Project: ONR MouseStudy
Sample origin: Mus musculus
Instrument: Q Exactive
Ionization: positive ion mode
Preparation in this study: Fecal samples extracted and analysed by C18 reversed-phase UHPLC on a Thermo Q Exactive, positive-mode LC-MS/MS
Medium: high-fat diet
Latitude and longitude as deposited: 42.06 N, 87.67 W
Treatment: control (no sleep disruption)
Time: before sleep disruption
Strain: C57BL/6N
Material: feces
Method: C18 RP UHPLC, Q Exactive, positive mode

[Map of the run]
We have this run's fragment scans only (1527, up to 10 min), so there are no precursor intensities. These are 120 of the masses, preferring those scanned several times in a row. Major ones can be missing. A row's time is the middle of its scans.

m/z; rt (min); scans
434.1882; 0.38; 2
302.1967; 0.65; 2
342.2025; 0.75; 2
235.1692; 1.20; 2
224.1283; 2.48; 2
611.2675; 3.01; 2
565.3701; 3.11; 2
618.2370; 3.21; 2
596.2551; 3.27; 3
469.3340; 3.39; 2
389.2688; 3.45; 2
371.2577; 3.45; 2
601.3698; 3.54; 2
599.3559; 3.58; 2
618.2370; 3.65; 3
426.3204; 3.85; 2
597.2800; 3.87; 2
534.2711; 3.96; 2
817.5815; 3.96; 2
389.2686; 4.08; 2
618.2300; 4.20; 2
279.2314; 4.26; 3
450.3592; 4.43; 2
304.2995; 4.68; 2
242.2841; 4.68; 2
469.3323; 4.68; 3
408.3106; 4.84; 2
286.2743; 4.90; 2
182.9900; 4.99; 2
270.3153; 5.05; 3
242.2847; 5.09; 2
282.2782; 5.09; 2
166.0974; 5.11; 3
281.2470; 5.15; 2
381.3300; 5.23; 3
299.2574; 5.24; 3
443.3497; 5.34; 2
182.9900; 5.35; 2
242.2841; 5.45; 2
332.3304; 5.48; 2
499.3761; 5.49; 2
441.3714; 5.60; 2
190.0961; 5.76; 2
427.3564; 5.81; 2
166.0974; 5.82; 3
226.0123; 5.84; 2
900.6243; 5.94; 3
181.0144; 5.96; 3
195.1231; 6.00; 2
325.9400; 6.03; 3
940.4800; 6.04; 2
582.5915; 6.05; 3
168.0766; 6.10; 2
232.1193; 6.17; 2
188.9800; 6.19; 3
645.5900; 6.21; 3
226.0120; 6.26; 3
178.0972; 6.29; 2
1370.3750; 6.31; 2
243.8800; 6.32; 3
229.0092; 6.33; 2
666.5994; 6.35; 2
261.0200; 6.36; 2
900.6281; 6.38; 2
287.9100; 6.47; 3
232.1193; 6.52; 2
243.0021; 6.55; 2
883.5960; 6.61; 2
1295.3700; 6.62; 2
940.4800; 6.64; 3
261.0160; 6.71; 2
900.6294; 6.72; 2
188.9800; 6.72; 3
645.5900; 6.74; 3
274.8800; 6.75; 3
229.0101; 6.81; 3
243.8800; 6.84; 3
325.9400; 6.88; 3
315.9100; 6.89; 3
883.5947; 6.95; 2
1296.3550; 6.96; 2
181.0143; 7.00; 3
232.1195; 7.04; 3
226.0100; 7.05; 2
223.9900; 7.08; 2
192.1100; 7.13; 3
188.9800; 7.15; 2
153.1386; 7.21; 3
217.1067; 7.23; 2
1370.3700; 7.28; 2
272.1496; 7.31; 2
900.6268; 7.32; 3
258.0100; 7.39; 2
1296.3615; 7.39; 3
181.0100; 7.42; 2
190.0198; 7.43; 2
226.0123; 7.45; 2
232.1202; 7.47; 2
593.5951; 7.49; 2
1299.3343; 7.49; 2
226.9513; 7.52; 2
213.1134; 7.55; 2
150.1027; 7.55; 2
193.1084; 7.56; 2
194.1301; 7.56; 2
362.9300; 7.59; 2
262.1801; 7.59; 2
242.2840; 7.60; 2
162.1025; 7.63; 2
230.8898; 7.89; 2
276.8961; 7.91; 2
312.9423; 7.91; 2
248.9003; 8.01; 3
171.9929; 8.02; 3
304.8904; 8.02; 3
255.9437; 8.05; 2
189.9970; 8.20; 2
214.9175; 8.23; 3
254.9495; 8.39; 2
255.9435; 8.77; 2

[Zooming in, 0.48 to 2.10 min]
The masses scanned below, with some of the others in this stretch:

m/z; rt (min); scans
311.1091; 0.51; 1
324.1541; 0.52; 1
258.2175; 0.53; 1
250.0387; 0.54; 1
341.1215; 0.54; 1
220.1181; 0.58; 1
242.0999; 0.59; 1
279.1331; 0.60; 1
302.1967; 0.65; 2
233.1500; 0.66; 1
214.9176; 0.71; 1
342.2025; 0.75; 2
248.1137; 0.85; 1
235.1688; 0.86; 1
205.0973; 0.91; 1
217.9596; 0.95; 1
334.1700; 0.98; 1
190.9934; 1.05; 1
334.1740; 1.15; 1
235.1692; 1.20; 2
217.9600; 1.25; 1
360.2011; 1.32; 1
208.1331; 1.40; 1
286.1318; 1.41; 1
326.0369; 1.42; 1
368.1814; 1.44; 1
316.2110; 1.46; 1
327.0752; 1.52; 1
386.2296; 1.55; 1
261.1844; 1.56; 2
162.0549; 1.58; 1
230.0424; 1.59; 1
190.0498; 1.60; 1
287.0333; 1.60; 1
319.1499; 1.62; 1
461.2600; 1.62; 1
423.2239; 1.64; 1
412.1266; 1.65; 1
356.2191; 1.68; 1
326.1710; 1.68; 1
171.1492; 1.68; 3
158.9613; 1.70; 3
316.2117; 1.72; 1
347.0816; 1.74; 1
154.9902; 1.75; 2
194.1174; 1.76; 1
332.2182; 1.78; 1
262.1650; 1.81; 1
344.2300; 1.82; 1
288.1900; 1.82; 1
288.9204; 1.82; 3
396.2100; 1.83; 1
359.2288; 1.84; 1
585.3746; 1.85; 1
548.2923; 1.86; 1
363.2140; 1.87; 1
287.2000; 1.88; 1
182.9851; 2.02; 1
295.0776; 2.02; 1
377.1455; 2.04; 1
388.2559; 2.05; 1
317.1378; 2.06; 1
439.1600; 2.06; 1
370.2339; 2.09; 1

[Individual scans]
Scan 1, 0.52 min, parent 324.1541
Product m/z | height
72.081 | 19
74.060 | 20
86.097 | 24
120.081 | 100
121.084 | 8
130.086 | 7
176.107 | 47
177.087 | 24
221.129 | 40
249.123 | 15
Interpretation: Precursor loses C2H5NO2 to 249.123. [M+H]+ of C15H21N3O5; a weak lead is Phe-Thr-Gly, CC(O)C(NC(=O)C(N)Cc1ccccc1)C(=O)NCC(=O)O or something close to it. Confidence 0.53.

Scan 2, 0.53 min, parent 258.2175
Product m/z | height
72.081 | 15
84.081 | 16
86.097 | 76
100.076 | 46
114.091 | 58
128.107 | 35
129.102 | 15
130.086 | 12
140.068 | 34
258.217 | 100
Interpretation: Likely formula C13H27N3O2 ([M+H]+, ion C13H28N3O2+). Confidence 0.97.
Possible structures for C13H27N3O2 [M+H]+ (probability):
- CCCC(=O)NCCCCNCCCNC(C)=O (in silico) 0.07
- CC(=O)NCCCCCNCCCCNC(C)=O (in silico) 0.06
- CC(=O)NCCCCCNC(=O)CCCCCN (in silico) 0.03
- other 0.84

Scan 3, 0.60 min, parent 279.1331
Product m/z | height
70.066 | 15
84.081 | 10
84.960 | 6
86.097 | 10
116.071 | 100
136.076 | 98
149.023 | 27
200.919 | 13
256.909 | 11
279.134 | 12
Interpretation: Likely formula C14H18N2O4 ([M+H]+, ion C14H19N2O4+). Confidence 0.98. Likely class: Carboxylic acids and derivatives.

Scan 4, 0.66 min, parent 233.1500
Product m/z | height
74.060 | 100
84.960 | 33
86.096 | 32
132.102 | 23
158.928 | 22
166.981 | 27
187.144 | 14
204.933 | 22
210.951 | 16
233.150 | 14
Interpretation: Likely formula C10H20N2O4 ([M+H]+, ion C10H21N2O4+). Confidence 0.97.
Possible structures for C10H20N2O4 [M+H]+ (probability):
- Threonylleucine, CC(C)CC(NC(=O)C(N)C(C)O)C(=O)O 0.17
- Thr-Ile, CCC(C)C(NC(=O)C(N)C(C)O)C(=O)O 0.08
- other 0.75

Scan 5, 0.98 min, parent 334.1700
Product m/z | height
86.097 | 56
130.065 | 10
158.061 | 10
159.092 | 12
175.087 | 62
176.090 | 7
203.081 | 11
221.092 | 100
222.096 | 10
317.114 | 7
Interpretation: Small ions: 130.065 C9H8N+, 86.097 C5H12N+. Often a marker: 86.097 (leucine or isoleucine immonium); isomers are possible. No formula scored well. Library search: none.

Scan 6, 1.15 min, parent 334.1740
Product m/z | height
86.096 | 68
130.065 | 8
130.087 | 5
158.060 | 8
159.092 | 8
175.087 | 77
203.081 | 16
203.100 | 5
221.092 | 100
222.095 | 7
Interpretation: Likely formula C17H23N3O4 ([M+H]+, ion C17H24N3O4+). Confidence 0.97. Likely class: Carboxylic acids and derivatives.
Possible structures for C17H23N3O4 [M+H]+ (probability):
- CC(C)CC(N)C(=O)NC(CC1C(=O)Nc2ccccc21)C(=O)O (in silico) 0.11
- other 0.89

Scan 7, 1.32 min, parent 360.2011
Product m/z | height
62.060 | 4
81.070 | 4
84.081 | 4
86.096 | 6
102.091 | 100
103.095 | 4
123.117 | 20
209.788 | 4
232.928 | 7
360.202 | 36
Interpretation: Likely formula C17H29NO7 ([M+H]+, ion C17H30NO7+). Confidence 0.90.
Possible structures for C17H29NO7 [M+H]+ (probability):
- CC1(C)CC(OC(=O)CC(CC(=O)O)C(=O)O)CC(C)(C)N1CCO (in silico) 0.13
- other 0.87

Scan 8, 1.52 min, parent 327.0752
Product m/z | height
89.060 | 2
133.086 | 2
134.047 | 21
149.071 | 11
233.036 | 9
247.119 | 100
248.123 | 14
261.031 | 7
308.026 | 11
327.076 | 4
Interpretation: Precursor loses SO3 to 247.119. Best ion formula, uncertain: C12H15N4O5S+. Confidence 0.68.

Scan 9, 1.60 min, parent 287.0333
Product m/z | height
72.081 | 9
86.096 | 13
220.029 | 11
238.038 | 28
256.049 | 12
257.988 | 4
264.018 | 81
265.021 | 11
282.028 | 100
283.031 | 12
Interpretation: Small ions: 86.096 C5H12N+, 72.081 C4H10N+. No formula scored well. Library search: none.

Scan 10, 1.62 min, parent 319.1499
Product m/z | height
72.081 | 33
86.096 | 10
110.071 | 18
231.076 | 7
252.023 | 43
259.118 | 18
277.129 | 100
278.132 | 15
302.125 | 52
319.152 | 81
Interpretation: Best ion formula, uncertain: C14H19N6O3+. A better scan would help confirm this. Confidence 0.72.

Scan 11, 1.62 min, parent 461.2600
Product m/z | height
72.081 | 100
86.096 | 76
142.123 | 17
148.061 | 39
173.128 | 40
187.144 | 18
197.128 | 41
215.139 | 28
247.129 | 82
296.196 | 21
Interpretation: Likely formula C20H36N4O8 ([M+H]+, ion C20H37N4O8+). Confidence 0.99. Likely class: Polypeptides.
Possible structures for C20H36N4O8 [M+H]+ (probability):
- CC(C)CC(N)C(=O)NC(C(=O)NC(C(=O)NC(CCC(=O)O)C(=O)O)C(C)C)C(C)O (in silico) 0.07
- CCC(C)C(N)C(=O)NC(C(=O)NC(C(=O)NC(CCC(=O)O)C(=O)O)C(C)C)C(C)O (in silico) 0.04
- other 0.89

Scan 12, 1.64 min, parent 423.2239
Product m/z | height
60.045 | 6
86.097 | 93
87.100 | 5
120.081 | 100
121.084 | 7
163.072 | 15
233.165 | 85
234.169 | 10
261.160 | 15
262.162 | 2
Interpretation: Likely formula C20H30N4O6 ([M+H]+, ion C20H31N4O6+). Confidence 1.00. Likely class: Polypeptides.
Possible structures for C20H30N4O6 [M+H]+ (probability):
- CCC(C)C(NC(=O)C(N)Cc1ccccc1)C(=O)NC(CO)C(=O)NCC(=O)O (in silico) 0.18
- other 0.82

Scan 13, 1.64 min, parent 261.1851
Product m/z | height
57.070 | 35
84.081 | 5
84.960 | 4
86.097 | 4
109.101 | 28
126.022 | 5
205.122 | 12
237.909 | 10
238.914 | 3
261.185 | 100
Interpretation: Precursor loses C4H8 to 205.122. Small ions: 109.101 C8H13+, 86.097 C5H12N+, 84.081 C5H10N+, 57.070 C4H9+. No formula scored well. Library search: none.

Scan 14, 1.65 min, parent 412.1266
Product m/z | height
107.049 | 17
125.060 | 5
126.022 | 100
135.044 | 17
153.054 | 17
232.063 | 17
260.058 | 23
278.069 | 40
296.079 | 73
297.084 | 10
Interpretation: Precursor loses C6H12O6 to 232.063. Ranked ion formulas (unconfirmed): C15H26NO10S+, score 0.23. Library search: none.

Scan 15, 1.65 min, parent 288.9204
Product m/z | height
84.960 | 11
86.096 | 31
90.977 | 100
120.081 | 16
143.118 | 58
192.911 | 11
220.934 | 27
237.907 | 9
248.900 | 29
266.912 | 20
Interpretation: Likely inorganic or metal-containing ion. A better scan would help confirm this. Confidence 0.77.

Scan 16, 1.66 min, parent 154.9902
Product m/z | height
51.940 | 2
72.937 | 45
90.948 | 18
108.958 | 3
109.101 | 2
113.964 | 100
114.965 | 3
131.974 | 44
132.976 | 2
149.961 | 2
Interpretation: Likely inorganic or metal-containing ion. Confidence 0.80.

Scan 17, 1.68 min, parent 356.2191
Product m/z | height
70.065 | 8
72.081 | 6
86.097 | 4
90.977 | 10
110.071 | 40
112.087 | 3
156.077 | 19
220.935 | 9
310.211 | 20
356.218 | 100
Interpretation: Likely formula C17H29N3O5 ([M+H]+, ion C17H30N3O5+). Confidence 0.77. Likely class: Carboxylic acids and derivatives. A better scan would help confirm this.

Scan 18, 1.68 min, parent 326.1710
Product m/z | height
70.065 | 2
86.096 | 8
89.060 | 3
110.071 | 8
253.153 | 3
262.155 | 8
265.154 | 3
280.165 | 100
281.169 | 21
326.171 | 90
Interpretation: Precursor loses CH2O2 to 280.165. Likely formula C15H23N3O5 ([M+H]+, ion C15H24N3O5+). Confidence 0.81. Likely class: Carboxylic acids and derivatives.
Possible structures for C15H23N3O5 [M+H]+ (probability):
- O=C(O)CCCCCCCC(=O)NC(Cc1cnc[nH]1)C(=O)O (in silico) 0.20
- other 0.80

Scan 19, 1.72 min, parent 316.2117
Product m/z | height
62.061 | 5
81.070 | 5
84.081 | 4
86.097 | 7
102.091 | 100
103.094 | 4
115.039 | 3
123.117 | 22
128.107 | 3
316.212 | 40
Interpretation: Likely formula C16H29NO5 ([M+H]+, ion C16H30NO5+). Confidence 0.91. Likely class: Fatty Acyls.
Possible structures for C16H29NO5 [M+H]+ (probability):
- COC(=O)CCC(=O)OCCN1C(C)(C)CC(O)CC1(C)C 0.11
- CC1(C)CC(OC(=O)CCCC(=O)O)CC(C)(C)N1CCO (in silico) 0.03
- COC(=O)CCC(=O)OC1CC(C)(C)N(CCO)C(C)(C)C1 (in silico) 0.03
- other 0.83

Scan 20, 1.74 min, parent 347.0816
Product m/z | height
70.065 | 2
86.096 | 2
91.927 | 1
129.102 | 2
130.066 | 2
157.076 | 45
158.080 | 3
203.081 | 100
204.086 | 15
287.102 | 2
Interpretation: Small ions: 157.076 C10H9N2+. Ranked ion formulas (unconfirmed): C15H15N4O4S+, score 0.16. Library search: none.

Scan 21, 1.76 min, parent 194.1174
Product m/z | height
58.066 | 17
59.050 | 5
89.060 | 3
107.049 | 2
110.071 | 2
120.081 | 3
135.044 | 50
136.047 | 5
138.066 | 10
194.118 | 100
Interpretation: Precursor loses C3H9N to 135.044. Likely formula C11H16NO2 ([M]+, ion C11H16NO2+). Confidence 0.84.
Possible structures for C11H16NO2 [M]+ (probability):
- (4-carboxyphenyl)methyl-trimethylazanium, C[N+](C)(C)Cc1ccc(C(=O)O)cc1 0.55
- (3-carboxyphenyl)methyl-trimethylazanium, C[N+](C)(C)Cc1cccc(C(=O)O)c1 0.06
- other 0.39

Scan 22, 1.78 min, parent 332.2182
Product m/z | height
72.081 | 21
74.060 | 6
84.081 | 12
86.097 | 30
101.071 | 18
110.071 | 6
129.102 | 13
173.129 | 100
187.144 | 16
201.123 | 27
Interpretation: Likely formula C15H29N3O5 ([M+H]+, ion C15H30N3O5+). Confidence 0.96.
Possible structures for C15H29N3O5 [M+H]+ (probability):
- Thr-Val-Leu, CC(C)CC(NC(=O)C(NC(=O)C(N)C(C)O)C(C)C)C(=O)O 0.20
- Thr-Val-Ile, CCC(C)C(NC(=O)C(NC(=O)C(N)C(C)O)C(C)C)C(=O)O 0.14
- other 0.66

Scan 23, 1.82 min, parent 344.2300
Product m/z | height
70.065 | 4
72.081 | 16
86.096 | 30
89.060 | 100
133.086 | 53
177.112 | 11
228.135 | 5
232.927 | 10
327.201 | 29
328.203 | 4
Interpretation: Composition C14H34NO8+; not identified further. Confidence 1.00. Likely class: Organooxygen compounds.

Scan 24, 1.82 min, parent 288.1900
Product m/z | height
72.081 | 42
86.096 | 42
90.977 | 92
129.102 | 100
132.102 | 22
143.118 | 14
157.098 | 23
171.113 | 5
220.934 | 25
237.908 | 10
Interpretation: Likely formula C13H25N3O4 ([M+H]+, ion C13H26N3O4+). Confidence 0.98.

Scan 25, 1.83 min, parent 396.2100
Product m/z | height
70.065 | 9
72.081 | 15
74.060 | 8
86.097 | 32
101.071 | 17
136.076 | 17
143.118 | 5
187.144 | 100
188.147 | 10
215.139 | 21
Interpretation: Likely formula C19H29N3O6 ([M+H]+, ion C19H30N3O6+). Confidence 0.99.
Possible structures for C19H29N3O6 [M+H]+ (probability):
- Thr-Leu-Tyr, CC(C)CC(NC(=O)C(N)C(C)O)C(=O)NC(Cc1ccc(O)cc1)C(=O)O 0.27
- Thr-Ile-Tyr, CCC(C)C(NC(=O)C(N)C(C)O)C(=O)NC(Cc1ccc(O)cc1)C(=O)O 0.11
- other 0.62

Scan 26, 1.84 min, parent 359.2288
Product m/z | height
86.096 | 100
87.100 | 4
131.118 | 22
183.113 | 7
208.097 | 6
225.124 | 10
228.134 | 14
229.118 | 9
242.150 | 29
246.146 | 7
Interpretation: Likely formula C16H30N4O5 ([M+H]+, ion C16H31N4O5+). Confidence 0.99. Likely class: Carboxylic acids and derivatives.
Possible structures for C16H30N4O5 [M+H]+ (probability):
- Ile-Gln-Val, CCC(C)C(N)C(=O)NC(CCC(N)=O)C(=O)NC(C(=O)O)C(C)C 0.19
- Leu-Gln-Val, CC(C)CC(N)C(=O)NC(CCC(N)=O)C(=O)NC(C(=O)O)C(C)C 0.11
- other 0.70

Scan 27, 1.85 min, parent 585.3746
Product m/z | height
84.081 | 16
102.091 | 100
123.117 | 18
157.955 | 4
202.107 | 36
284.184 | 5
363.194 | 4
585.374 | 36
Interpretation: Best ion formula, uncertain: C30H53N2O9+. Confidence 0.69.
Possible structures for C30H52N2O9 [M+H]+ (probability):
- CC1(C)CC(OC(=O)CCC(=O)OC2CC(C)(C)N(CCOC(=O)CCC(=O)O)C(C)(C)C2)CC(C)(C)N1CCO (in silico) 0.10
- other 0.90

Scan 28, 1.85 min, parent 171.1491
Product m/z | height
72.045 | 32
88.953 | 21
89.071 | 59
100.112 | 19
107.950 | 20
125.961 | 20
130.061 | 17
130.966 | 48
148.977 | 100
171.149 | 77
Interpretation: Best ion formula, uncertain: C9H19N2O+. Much of the strong signal is not assigned to this ion.

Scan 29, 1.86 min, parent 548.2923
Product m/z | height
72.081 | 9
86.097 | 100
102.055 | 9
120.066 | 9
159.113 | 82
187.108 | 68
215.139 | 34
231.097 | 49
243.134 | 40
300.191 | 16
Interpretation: Likely formula C23H41N5O10 ([M+H]+, ion C23H42N5O10+). Confidence 0.92. Likely class: Carboxylic acids and derivatives.
Possible structures for C23H41N5O10 [M+H]+ (probability):
- CC(C)CC(NC(=O)C(NC(=O)C(N)CO)C(C)C)C(=O)NC(CCC(=O)O)C(=O)NC(C(=O)O)C(C)O (in silico) 0.14
- other 0.86

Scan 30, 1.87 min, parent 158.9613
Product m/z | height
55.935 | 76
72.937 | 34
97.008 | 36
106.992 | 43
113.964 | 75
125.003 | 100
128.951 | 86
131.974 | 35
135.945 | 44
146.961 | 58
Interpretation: Likely salt cluster ion. Confidence 0.80.

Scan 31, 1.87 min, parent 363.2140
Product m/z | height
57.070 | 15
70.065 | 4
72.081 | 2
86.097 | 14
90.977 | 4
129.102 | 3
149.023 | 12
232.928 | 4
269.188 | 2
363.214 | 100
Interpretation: Small ions: 86.097 C5H12N+, 72.081 C4H10N+, 70.065 C4H8N+, 57.070 C4H9+. Often a marker: 86.097 (leucine or isoleucine immonium), 70.065 (proline immonium); isomers are possible. No formula scored well. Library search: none.

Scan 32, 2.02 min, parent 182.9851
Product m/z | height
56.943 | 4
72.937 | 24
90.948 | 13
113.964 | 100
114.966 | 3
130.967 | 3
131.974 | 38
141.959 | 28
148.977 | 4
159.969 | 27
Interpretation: Likely inorganic or metal-containing ion. Confidence 0.80.

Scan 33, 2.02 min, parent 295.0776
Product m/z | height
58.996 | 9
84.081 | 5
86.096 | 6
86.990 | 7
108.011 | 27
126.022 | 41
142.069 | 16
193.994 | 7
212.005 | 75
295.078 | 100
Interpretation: Likely formula C10H18N2O4S2 ([M+H]+, ion C10H19N2O4S2+). Confidence 0.80. Likely class: Carboxylic acids and derivatives.
Possible structures for C10H18N2O4S2 [M+H]+ (probability):
- CCC(C)C1=NC(C(=O)NCCS(=O)(=O)O)CS1 0.48
- other 0.52

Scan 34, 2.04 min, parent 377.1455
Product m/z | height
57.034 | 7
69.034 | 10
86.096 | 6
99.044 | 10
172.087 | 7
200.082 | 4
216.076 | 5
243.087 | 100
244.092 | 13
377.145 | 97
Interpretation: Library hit: Riboflavin; C17H20N4O6; [M+H]+; n1c2n(CC(O)C(O)C(O)CO)c3cc(C)c(C)cc3nc-2c(O)nc1=O. (Organoheterocyclic compounds > Pteridines and derivatives)

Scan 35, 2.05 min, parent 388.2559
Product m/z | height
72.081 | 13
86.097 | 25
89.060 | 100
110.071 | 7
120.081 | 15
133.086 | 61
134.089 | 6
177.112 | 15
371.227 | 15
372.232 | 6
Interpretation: Composition C16H38NO9+; not identified further. Confidence 0.99. Likely class: Organooxygen compounds.

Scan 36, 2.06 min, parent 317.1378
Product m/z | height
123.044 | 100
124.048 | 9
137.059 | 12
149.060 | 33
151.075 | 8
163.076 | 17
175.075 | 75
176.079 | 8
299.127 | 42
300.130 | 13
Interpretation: Composition C18H21O5+; not identified further. Confidence 1.00.

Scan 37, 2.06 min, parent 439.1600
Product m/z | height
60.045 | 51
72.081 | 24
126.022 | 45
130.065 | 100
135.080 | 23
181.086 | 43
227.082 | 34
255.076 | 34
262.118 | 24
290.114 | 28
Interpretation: Small ions: 130.065 C9H8N+, 72.081 C4H10N+, 60.045 C2H6NO+. Often a marker: 130.065 (indole methylene); isomers are possible. No formula scored well. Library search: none.

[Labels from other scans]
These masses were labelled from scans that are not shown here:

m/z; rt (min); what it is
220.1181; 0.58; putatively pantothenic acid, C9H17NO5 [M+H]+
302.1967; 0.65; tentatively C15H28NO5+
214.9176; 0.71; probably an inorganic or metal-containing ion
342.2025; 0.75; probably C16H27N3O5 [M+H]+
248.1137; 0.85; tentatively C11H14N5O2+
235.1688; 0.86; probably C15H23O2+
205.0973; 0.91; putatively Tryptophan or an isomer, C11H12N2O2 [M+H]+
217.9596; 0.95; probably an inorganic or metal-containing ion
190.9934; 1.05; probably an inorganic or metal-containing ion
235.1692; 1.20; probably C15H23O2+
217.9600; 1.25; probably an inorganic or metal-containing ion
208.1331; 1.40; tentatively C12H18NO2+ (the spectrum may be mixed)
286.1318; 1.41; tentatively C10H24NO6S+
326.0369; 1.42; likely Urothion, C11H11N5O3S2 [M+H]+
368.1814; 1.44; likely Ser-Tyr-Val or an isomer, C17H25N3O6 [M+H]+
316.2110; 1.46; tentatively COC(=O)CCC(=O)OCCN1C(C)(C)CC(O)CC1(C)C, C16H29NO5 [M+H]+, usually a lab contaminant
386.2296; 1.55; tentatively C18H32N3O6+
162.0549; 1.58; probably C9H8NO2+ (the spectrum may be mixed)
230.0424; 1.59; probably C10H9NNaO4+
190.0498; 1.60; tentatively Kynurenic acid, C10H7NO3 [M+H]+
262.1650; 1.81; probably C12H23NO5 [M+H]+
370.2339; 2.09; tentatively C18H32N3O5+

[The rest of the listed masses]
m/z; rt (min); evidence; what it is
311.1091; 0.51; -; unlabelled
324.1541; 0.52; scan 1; tentatively Phe-Thr-Gly or an isomer, C15H21N3O5 [M+H]+
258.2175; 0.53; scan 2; probably C13H27N3O2 [M+H]+
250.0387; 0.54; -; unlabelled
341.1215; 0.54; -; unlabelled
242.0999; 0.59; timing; probably [M+Na]+ of the molecule that gives 220.1181 (putatively pantothenic acid)
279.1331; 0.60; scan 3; probably C14H18N2O4 [M+H]+
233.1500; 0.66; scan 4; probably C10H20N2O4 [M+H]+
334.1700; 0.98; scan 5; unlabelled
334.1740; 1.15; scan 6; probably C17H23N3O4 [M+H]+
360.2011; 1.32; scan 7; probably C17H29NO7 [M+H]+
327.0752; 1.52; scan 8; tentatively C12H15N4O5S+
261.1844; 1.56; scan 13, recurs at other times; unlabelled (perhaps background, or a peak's tail)
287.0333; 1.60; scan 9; unlabelled
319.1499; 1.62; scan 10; tentatively C14H19N6O3+
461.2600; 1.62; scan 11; probably C20H36N4O8 [M+H]+
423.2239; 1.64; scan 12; probably C20H30N4O6 [M+H]+
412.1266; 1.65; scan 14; unlabelled
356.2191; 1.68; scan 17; probably C17H29N3O5 [M+H]+
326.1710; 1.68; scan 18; probably C15H23N3O5 [M+H]+
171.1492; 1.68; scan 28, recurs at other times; tentatively C9H19N2O+ (the spectrum may be mixed) (perhaps background, or a peak's tail)
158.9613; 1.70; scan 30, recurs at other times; probably a salt cluster ion (perhaps background, or a peak's tail)
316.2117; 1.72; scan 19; probably C16H29NO5 [M+H]+
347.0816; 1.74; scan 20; unlabelled
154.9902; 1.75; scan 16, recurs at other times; probably an inorganic or metal-containing ion (perhaps background, or a peak's tail)
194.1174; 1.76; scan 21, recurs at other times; probably C11H16NO2 [M]+ (perhaps background, or a peak's tail)
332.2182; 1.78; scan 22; probably C15H29N3O5 [M+H]+
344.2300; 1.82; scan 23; C14H34NO8+
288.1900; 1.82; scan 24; probably C13H25N3O4 [M+H]+
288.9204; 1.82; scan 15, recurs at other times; probably an inorganic or metal-containing ion (perhaps background, or a peak's tail)
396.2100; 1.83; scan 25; probably C19H29N3O6 [M+H]+
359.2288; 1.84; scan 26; probably C16H30N4O5 [M+H]+
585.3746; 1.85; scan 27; tentatively C30H53N2O9+
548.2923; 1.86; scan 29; probably C23H41N5O10 [M+H]+
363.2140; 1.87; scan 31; unlabelled
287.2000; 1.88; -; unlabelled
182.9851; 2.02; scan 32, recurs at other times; probably an inorganic or metal-containing ion (perhaps background, or a peak's tail)
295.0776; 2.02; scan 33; probably C10H18N2O4S2 [M+H]+
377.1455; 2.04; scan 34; putatively Riboflavin, C17H20N4O6 [M+H]+
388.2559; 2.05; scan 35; C16H38NO9+
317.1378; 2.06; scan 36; C18H21O5+
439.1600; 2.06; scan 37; unlabelled

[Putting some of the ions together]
- At 0.58 min, 2 masses probably come from one molecule, putatively pantothenic acid (C9H17NO5): 220.1181 [M+H]+ and 242.0999 [M+Na]+.